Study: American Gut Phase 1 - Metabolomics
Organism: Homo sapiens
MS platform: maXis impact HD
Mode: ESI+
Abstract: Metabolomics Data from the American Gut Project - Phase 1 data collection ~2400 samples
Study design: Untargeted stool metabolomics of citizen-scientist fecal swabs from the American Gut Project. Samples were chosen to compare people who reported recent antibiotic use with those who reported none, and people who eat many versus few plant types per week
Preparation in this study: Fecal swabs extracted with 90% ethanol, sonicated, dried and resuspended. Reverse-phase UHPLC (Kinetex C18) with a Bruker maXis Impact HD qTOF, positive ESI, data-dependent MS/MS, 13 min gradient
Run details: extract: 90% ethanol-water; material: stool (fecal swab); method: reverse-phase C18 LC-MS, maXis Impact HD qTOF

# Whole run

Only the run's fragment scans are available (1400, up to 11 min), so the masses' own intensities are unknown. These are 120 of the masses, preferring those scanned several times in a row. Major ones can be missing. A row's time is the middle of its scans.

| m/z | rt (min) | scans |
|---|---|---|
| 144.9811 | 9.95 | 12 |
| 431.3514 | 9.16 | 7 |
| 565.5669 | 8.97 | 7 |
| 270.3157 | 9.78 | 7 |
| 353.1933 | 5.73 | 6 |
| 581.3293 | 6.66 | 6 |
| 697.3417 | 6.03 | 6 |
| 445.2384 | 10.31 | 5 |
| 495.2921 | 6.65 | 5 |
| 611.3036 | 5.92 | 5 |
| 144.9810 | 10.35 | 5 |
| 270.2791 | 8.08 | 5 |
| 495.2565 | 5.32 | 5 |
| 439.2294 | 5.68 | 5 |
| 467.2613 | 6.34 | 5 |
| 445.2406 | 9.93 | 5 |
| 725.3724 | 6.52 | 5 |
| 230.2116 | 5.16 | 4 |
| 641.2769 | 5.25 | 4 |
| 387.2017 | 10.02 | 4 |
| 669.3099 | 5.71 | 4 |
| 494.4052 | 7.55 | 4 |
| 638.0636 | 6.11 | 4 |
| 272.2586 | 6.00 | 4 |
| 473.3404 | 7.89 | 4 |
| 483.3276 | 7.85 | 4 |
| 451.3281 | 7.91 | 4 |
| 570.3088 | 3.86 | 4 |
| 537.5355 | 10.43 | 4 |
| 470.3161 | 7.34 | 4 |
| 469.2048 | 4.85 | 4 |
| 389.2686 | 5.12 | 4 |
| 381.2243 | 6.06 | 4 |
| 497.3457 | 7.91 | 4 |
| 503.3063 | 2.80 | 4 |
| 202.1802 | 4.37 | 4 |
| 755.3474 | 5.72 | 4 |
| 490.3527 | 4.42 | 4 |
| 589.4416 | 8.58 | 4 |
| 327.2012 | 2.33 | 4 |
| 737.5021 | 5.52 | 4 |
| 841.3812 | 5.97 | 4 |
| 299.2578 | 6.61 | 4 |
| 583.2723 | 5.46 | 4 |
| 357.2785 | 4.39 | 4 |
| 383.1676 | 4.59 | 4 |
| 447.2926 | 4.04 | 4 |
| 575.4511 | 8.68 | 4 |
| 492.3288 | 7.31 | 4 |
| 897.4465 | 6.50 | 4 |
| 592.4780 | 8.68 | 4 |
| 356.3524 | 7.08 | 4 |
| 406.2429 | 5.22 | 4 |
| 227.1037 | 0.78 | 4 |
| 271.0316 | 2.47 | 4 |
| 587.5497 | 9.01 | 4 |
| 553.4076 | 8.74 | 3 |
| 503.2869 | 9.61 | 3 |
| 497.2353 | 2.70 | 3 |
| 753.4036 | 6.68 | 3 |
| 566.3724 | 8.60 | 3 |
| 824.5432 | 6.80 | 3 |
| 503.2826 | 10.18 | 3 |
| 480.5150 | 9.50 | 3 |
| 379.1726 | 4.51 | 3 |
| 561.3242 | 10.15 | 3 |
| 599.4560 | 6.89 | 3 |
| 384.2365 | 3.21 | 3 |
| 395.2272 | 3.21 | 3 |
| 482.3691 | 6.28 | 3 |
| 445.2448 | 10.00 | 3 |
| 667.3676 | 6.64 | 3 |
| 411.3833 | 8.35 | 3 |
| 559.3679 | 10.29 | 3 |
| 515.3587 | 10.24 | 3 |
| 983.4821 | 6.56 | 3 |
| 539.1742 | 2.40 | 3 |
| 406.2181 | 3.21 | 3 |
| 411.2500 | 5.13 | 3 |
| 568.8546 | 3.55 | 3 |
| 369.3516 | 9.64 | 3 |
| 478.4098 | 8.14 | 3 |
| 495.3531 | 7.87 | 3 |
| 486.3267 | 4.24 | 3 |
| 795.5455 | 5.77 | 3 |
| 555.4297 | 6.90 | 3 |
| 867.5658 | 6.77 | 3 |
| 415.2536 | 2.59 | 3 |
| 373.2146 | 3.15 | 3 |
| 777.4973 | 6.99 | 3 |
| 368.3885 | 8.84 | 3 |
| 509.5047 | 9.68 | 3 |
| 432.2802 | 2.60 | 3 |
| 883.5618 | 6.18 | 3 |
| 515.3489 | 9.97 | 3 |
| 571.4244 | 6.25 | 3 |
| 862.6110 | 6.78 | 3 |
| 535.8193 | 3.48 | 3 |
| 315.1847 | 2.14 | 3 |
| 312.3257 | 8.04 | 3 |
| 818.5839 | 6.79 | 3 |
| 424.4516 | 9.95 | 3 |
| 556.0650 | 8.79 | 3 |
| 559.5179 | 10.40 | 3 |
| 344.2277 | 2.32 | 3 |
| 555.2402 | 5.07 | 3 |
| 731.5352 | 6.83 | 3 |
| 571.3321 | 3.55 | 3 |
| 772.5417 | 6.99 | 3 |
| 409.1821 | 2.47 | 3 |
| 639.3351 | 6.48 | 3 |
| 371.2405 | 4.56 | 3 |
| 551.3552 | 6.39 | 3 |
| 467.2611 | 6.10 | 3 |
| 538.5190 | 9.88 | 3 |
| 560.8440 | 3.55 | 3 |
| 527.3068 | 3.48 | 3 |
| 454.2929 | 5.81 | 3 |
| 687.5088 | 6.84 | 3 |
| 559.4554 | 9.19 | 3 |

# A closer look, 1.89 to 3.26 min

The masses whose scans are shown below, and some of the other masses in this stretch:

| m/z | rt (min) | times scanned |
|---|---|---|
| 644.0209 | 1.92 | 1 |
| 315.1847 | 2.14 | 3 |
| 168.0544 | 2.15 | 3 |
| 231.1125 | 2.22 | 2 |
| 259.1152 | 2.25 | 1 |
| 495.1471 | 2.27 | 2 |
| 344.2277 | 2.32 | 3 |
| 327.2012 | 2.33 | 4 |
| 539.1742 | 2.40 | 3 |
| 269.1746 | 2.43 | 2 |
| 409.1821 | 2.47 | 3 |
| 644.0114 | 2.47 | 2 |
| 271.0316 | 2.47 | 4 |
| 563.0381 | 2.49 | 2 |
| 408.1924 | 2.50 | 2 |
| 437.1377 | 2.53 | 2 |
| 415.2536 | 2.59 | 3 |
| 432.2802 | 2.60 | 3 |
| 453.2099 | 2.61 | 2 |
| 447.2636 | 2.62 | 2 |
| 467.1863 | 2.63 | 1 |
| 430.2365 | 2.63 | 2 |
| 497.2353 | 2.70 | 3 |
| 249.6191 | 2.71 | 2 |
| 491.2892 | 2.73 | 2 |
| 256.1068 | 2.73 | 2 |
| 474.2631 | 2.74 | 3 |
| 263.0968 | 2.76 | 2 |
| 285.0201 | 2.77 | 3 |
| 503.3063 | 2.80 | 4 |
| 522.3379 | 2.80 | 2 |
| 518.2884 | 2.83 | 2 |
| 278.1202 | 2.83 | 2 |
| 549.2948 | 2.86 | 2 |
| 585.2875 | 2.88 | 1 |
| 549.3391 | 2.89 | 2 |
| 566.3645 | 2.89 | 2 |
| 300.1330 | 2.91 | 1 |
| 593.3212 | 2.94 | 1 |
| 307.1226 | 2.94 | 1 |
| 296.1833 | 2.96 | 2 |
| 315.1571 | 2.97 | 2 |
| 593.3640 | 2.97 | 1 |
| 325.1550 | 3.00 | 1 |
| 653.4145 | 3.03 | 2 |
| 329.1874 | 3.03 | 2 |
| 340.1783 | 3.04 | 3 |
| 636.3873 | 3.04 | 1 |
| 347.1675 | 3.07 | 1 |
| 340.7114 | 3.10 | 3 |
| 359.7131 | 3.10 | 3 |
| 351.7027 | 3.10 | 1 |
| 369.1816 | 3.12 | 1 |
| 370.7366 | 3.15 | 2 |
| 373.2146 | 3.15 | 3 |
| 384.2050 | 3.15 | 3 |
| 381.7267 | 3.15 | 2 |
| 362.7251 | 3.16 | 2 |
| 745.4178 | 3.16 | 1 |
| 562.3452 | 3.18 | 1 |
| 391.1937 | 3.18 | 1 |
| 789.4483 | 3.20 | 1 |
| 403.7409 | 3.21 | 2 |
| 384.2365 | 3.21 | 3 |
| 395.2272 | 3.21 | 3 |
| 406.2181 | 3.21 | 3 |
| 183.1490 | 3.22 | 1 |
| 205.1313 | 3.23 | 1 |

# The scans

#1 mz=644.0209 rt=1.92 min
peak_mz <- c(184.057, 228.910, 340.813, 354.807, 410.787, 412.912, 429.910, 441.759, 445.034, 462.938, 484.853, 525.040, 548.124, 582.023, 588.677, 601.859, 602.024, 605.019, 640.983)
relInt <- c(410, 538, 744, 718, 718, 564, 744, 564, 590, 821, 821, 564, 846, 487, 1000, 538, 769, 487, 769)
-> Likely inorganic or metal-containing ion. Confidence 0.65.

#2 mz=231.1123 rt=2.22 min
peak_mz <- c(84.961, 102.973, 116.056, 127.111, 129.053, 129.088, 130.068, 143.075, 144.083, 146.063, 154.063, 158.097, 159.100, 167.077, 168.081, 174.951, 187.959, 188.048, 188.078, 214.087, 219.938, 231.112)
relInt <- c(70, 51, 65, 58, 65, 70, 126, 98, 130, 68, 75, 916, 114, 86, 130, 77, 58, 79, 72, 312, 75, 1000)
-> Ion C13H15N2O2+, likely [M+H]+ of C13H14N2O2; structure open. Confidence 0.90.
Annotated peaks:
  158.097 = C11H12N+ loss of C2H3NO2
  168.081 = C12H10N+ loss of CH5NO2
  214.087 = C13H12NO2+ loss of NH3
  231.112 = C13H15N2O2+ (precursor)
Ranked candidates for C13H14N2O2 [M+H]+:
  0.21 Tetrahydroharman-3-carboxylic acid, CC1NC(C(=O)O)Cc2c1[nH]c1ccccc21
  0.79 not listed

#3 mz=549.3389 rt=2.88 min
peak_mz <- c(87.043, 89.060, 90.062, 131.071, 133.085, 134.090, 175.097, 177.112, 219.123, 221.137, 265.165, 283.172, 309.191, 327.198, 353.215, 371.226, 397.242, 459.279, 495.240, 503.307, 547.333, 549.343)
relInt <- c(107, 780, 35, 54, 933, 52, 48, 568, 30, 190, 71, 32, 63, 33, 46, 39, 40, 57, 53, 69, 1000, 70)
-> Fragments with one fitting formula: 131.071 C6H11O3+, 89.060 C4H9O2+, 87.043 C4H7O2+.

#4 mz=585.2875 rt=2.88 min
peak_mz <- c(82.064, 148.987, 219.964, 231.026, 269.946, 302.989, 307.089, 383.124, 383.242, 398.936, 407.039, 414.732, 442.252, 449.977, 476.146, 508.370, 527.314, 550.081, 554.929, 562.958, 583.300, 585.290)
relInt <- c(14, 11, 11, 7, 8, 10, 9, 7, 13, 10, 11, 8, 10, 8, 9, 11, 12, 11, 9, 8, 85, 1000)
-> Best ion formula, uncertain: C24H50KO13+. A better scan would help confirm this.

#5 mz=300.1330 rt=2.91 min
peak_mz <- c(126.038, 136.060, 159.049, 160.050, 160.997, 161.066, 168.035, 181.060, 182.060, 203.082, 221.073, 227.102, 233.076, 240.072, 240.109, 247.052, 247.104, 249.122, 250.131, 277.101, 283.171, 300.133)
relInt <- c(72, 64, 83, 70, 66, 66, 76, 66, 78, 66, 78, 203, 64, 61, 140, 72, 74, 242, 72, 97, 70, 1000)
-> Best ion formula, uncertain: C11H19ClN7O+. A better scan would help confirm this.

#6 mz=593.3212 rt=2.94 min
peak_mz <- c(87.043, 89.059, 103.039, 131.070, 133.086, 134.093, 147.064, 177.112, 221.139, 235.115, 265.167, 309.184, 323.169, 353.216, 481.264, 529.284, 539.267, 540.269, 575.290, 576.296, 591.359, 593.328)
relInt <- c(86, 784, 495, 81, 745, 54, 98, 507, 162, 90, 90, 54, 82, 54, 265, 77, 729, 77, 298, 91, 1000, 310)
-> Fragments with one fitting formula: 133.086 C6H13O3+, 103.039 C4H7O3+, 89.059 C4H9O2+, 87.043 C4H7O2+.

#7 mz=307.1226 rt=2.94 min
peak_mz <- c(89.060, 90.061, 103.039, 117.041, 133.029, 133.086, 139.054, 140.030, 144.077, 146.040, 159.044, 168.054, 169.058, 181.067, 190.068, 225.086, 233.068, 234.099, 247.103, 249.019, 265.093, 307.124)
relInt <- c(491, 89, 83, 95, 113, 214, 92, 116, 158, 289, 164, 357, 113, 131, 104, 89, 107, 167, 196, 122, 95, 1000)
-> Fragments with one fitting formula: 133.086 C6H13O3+, 103.039 C4H7O3+, 89.060 C4H9O2+.

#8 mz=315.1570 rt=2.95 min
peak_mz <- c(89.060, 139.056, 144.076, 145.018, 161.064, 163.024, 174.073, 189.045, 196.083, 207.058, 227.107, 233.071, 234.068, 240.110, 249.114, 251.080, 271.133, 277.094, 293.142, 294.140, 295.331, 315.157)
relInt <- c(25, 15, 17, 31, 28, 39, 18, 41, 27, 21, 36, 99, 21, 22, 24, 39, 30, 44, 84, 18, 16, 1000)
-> Best ion formula, uncertain: C19H23O4+. A better scan would help confirm this.

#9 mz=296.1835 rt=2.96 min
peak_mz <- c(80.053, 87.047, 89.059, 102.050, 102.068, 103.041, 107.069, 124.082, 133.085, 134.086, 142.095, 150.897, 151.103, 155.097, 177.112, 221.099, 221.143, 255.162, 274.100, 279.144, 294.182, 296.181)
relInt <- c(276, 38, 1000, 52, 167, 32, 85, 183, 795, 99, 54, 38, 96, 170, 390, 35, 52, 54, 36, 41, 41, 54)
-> Fragments with one fitting formula: 107.069 C4H11O3+, 89.059 C4H9O2+.

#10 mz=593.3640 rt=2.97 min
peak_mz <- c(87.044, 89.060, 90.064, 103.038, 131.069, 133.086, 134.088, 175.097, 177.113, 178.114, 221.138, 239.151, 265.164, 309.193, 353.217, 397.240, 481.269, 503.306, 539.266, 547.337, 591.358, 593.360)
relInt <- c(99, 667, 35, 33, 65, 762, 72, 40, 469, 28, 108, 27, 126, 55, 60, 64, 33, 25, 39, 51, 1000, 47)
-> Fragments with one fitting formula: 89.060 C4H9O2+, 87.044 C4H7O2+.

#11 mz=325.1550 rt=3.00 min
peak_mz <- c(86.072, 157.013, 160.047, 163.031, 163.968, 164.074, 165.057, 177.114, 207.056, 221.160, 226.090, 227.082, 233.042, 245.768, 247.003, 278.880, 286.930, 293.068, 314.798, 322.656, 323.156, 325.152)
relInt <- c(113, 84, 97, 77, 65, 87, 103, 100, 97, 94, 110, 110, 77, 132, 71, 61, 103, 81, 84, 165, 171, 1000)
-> Best ion formula, uncertain: C19H21N2O3+. A better scan would help confirm this.

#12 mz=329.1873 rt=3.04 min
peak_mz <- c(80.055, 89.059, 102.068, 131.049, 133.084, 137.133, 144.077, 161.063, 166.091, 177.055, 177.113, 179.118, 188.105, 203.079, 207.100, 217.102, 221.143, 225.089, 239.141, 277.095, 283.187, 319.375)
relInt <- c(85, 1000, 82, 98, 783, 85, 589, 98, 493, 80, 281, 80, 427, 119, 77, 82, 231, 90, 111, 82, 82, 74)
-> Fragments with one fitting formula: 137.133 C10H17+, 89.059 C4H9O2+.

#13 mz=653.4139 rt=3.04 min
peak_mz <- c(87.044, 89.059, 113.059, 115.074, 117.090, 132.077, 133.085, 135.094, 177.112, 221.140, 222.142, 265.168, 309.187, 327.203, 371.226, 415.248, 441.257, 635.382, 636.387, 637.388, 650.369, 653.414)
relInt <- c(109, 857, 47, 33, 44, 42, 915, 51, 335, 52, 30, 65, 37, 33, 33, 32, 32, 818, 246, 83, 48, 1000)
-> Fragments with one fitting formula: 89.059 C4H9O2+, 87.044 C4H7O2+.

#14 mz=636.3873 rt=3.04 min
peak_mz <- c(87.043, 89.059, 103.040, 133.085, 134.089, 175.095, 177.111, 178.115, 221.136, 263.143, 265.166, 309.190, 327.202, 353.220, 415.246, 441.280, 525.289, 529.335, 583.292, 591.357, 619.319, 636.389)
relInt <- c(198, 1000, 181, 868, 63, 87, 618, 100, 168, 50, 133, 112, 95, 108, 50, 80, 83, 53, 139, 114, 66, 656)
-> Fragments with one fitting formula: 89.059 C4H9O2+, 87.043 C4H7O2+.

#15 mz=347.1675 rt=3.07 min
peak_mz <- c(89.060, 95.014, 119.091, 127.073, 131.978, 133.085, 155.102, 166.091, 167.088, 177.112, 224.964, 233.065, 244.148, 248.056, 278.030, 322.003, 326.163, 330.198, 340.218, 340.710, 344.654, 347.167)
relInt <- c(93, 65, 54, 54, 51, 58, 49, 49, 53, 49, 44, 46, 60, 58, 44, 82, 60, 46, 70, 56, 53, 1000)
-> Best ion formula, uncertain: C14H28NaO8+. Another ion of the same compound would help confirm this.

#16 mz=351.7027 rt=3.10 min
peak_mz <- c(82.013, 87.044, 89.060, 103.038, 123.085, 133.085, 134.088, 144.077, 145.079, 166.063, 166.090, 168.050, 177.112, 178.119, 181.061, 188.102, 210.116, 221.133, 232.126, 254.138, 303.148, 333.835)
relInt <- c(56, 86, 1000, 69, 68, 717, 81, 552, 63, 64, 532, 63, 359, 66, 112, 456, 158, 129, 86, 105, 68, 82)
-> Fragments with one fitting formula: 89.060 C4H9O2+, 87.044 C4H7O2+.

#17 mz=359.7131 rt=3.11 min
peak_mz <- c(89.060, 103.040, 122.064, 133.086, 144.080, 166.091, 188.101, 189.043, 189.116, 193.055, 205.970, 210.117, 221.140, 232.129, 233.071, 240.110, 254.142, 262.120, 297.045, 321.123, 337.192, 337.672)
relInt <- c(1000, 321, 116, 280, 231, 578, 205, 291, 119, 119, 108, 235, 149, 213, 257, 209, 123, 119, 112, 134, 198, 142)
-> Fragments with one fitting formula: 144.080 C10H10N+, 133.086 C6H13O3+, 89.060 C4H9O2+.

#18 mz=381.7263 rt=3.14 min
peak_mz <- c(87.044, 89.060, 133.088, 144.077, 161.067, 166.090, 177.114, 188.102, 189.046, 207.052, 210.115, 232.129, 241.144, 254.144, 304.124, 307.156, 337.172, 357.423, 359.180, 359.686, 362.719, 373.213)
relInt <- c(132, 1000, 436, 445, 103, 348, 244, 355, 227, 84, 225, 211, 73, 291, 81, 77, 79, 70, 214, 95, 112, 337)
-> Fragments with one fitting formula: 89.060 C4H9O2+, 87.044 C4H7O2+.

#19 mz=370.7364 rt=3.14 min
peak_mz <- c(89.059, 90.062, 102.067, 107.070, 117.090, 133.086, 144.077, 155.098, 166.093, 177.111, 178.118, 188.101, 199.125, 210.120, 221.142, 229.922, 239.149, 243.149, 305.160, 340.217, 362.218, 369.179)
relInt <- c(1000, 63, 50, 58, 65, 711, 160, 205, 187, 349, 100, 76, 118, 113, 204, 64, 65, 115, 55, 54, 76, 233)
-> Fragments with one fitting formula: 133.086 C6H13O3+, 107.070 C4H11O3+, 89.059 C4H9O2+.

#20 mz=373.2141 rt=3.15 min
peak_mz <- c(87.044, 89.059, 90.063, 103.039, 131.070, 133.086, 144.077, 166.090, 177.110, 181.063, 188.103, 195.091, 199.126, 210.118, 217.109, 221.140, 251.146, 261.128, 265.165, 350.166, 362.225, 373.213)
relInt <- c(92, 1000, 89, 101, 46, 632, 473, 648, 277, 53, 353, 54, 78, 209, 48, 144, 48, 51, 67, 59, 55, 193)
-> Probably not a sample metabolite as such: magnesium adduct ion, MgC11H33N4O8+. Confidence 0.58.

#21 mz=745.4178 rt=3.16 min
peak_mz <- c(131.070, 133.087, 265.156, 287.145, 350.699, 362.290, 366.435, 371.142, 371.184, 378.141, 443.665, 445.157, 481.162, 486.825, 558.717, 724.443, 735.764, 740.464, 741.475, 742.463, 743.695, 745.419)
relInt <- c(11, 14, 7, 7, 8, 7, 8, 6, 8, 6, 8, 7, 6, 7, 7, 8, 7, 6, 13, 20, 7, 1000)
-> Best ion formula, uncertain: C32H66NaO17+. A better scan would help confirm this.

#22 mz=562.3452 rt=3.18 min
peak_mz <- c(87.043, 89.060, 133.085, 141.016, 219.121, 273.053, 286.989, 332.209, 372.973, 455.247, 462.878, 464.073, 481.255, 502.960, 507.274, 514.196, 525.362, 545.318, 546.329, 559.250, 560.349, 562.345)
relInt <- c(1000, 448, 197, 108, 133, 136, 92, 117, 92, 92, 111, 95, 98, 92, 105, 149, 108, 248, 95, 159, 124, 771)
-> Ion C24H52NO13+, likely [M+NH4]+ of C24H48O13; structure open. Confidence 0.91. Likely class: Organooxygen compounds. A better scan would help confirm this.
Annotated peaks:
  87.043 = C4H7O2+
  89.060 = C4H9O2+
  545.318 = C24H49O13+ loss of NH3
  562.345 = C24H52NO13+ (precursor)
Ranked candidates for C24H48O13 [M+NH4]+:
  0.19 CC(=O)OCCOCCOCCOCCOCCOCCOCCOCCOCCOCCOCCO (in silico)
  0.81 not listed

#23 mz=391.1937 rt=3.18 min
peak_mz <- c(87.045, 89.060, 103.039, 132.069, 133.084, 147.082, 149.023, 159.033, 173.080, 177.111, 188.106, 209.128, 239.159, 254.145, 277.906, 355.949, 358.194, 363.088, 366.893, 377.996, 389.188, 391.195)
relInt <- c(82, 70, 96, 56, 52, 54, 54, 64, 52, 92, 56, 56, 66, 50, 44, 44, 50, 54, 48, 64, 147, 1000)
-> Best ion formula, uncertain: C16H32NaO9+. Another ion of the same compound would help confirm this.

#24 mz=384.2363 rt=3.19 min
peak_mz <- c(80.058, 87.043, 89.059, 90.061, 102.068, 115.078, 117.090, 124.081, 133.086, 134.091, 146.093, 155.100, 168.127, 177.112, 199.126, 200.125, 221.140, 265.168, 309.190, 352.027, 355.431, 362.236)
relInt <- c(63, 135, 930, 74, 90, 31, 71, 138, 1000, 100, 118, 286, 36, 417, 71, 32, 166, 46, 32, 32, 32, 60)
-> Fragments with one fitting formula: 89.059 C4H9O2+, 87.043 C4H7O2+. Formula candidates: C20H34NO6+ 0.13.

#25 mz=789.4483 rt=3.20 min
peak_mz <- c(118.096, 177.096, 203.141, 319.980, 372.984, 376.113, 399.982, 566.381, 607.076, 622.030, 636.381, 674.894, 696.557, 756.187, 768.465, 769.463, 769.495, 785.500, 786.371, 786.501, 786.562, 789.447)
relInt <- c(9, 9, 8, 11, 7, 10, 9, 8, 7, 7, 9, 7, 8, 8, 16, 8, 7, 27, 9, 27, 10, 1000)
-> Best ion formula, uncertain: C34H70NaO18+. Another ion of the same compound would help confirm this.

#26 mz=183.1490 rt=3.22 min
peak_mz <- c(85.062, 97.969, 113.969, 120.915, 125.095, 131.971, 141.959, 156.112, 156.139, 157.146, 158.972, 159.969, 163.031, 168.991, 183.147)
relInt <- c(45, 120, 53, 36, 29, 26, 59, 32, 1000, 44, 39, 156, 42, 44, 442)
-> Ion C10H19N2O+, likely [M+H]+ of C10H18N2O; structure open. Confidence 0.89.
Annotated peaks:
  156.139 = C9H18NO+ loss of HCN
  183.147 = C10H19N2O+ (precursor)

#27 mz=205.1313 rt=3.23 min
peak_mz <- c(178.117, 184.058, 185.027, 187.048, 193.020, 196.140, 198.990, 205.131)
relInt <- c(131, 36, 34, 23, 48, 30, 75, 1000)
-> Appears at about the same time as scan 26, and the two masses fit one molecule, C10H18N2O, as [M+H]+ there and [M+Na]+ here. So this ion is probably C10H18N2NaO+.

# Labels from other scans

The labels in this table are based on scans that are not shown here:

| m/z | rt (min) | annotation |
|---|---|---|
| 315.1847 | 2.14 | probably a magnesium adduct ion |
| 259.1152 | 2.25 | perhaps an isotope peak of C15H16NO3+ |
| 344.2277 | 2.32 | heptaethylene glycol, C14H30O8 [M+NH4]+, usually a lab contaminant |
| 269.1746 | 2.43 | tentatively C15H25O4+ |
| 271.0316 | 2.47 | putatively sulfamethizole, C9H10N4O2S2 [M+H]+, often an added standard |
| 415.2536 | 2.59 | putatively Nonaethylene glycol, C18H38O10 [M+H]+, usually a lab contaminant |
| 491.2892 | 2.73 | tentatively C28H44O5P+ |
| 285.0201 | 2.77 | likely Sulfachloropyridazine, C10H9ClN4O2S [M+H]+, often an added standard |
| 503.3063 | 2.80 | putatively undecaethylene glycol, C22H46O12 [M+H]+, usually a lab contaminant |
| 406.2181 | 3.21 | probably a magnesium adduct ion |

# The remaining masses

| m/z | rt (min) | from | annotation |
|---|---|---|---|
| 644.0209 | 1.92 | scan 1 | probably an inorganic or metal-containing ion |
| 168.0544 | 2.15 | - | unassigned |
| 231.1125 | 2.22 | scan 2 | probably C13H14N2O2 [M+H]+ |
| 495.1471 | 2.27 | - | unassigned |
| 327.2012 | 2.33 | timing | probably [M+H]+ of the molecule that gives 344.2277 (heptaethylene glycol), usually a lab contaminant |
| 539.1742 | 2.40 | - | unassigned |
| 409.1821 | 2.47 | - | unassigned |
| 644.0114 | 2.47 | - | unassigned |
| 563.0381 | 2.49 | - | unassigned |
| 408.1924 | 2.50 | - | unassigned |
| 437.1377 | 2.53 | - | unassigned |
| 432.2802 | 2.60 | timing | probably [M+NH4]+ of the molecule that gives 415.2536 (putatively Nonaethylene glycol), usually a lab contaminant |
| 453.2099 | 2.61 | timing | probably [M+K]+ of the molecule that gives 415.2536 (putatively Nonaethylene glycol), usually a lab contaminant |
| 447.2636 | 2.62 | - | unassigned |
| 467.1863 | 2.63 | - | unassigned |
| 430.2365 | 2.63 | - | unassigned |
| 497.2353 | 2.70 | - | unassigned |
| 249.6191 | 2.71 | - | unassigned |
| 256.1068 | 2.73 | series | likely an ethoxylated polymer, one of a series 44.026 Da apart in neutral mass |
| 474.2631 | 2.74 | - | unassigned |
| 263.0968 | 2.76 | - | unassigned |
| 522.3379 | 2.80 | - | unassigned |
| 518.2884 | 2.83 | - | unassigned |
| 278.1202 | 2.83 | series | likely an ethoxylated polymer, one of a series 44.026 Da apart in neutral mass |
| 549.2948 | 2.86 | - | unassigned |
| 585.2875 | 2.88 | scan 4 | tentatively C24H50KO13+ |
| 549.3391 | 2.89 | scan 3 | unassigned |
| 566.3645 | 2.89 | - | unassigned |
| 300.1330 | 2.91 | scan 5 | tentatively C11H19ClN7O+ |
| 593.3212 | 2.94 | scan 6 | unassigned |
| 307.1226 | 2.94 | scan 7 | unassigned |
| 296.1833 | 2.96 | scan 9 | unassigned |
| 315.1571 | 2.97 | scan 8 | tentatively C19H23O4+ |
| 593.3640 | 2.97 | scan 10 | unassigned |
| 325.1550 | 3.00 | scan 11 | tentatively C19H21N2O3+ |
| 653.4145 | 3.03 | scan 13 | unassigned |
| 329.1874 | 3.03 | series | likely an ethoxylated polymer, one of a series 44.026 Da apart in neutral mass |
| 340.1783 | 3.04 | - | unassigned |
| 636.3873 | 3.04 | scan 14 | unassigned |
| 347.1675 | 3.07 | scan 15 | tentatively C14H28NaO8+ |
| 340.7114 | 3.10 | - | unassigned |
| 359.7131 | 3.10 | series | likely an ethoxylated polymer, one of a series 44.026 Da apart in neutral mass |
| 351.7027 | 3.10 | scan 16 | unassigned |
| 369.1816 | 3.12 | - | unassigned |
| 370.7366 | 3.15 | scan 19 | unassigned |
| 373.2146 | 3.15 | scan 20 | probably a magnesium adduct ion, in a PEG-type series, so probably a contaminant |
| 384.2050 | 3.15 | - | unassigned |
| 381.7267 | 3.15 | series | likely an ethoxylated polymer, one of a series 44.026 Da apart in neutral mass |
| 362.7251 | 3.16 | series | likely an ethoxylated polymer, one of a series 44.026 Da apart in neutral mass |
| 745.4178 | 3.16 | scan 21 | tentatively C32H66NaO17+ |
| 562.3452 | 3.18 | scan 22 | probably C24H48O13 [M+NH4]+ |
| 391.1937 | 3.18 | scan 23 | tentatively C16H32NaO9+ |
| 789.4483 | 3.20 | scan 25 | tentatively C34H70NaO18+ |
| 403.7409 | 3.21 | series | likely an ethoxylated polymer, one of a series 44.026 Da apart in neutral mass |
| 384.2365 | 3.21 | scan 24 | unassigned |
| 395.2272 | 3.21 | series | likely an ethoxylated polymer, one of a series 44.026 Da apart in neutral mass |
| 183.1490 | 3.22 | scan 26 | probably C10H18N2O [M+H]+ |
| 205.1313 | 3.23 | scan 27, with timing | probably [M+Na]+ of the molecule that gives 183.1490 (C10H18N2O) |

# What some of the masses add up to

- At 2.32 min, 2 masses probably come from one molecule, heptaethylene glycol (C14H30O8), usually a lab contaminant: 344.2277 [M+NH4]+ and 327.2012 [M+H]+.
- At 2.59 min, 3 masses probably come from one molecule, putatively Nonaethylene glycol (C18H38O10), usually a lab contaminant: 415.2536 [M+H]+, 432.2802 [M+NH4]+ and 453.2099 [M+K]+.
- At 3.22 min, 2 masses probably come from one molecule, C10H18N2O: 183.1490 [M+H]+ and 205.1313 [M+Na]+.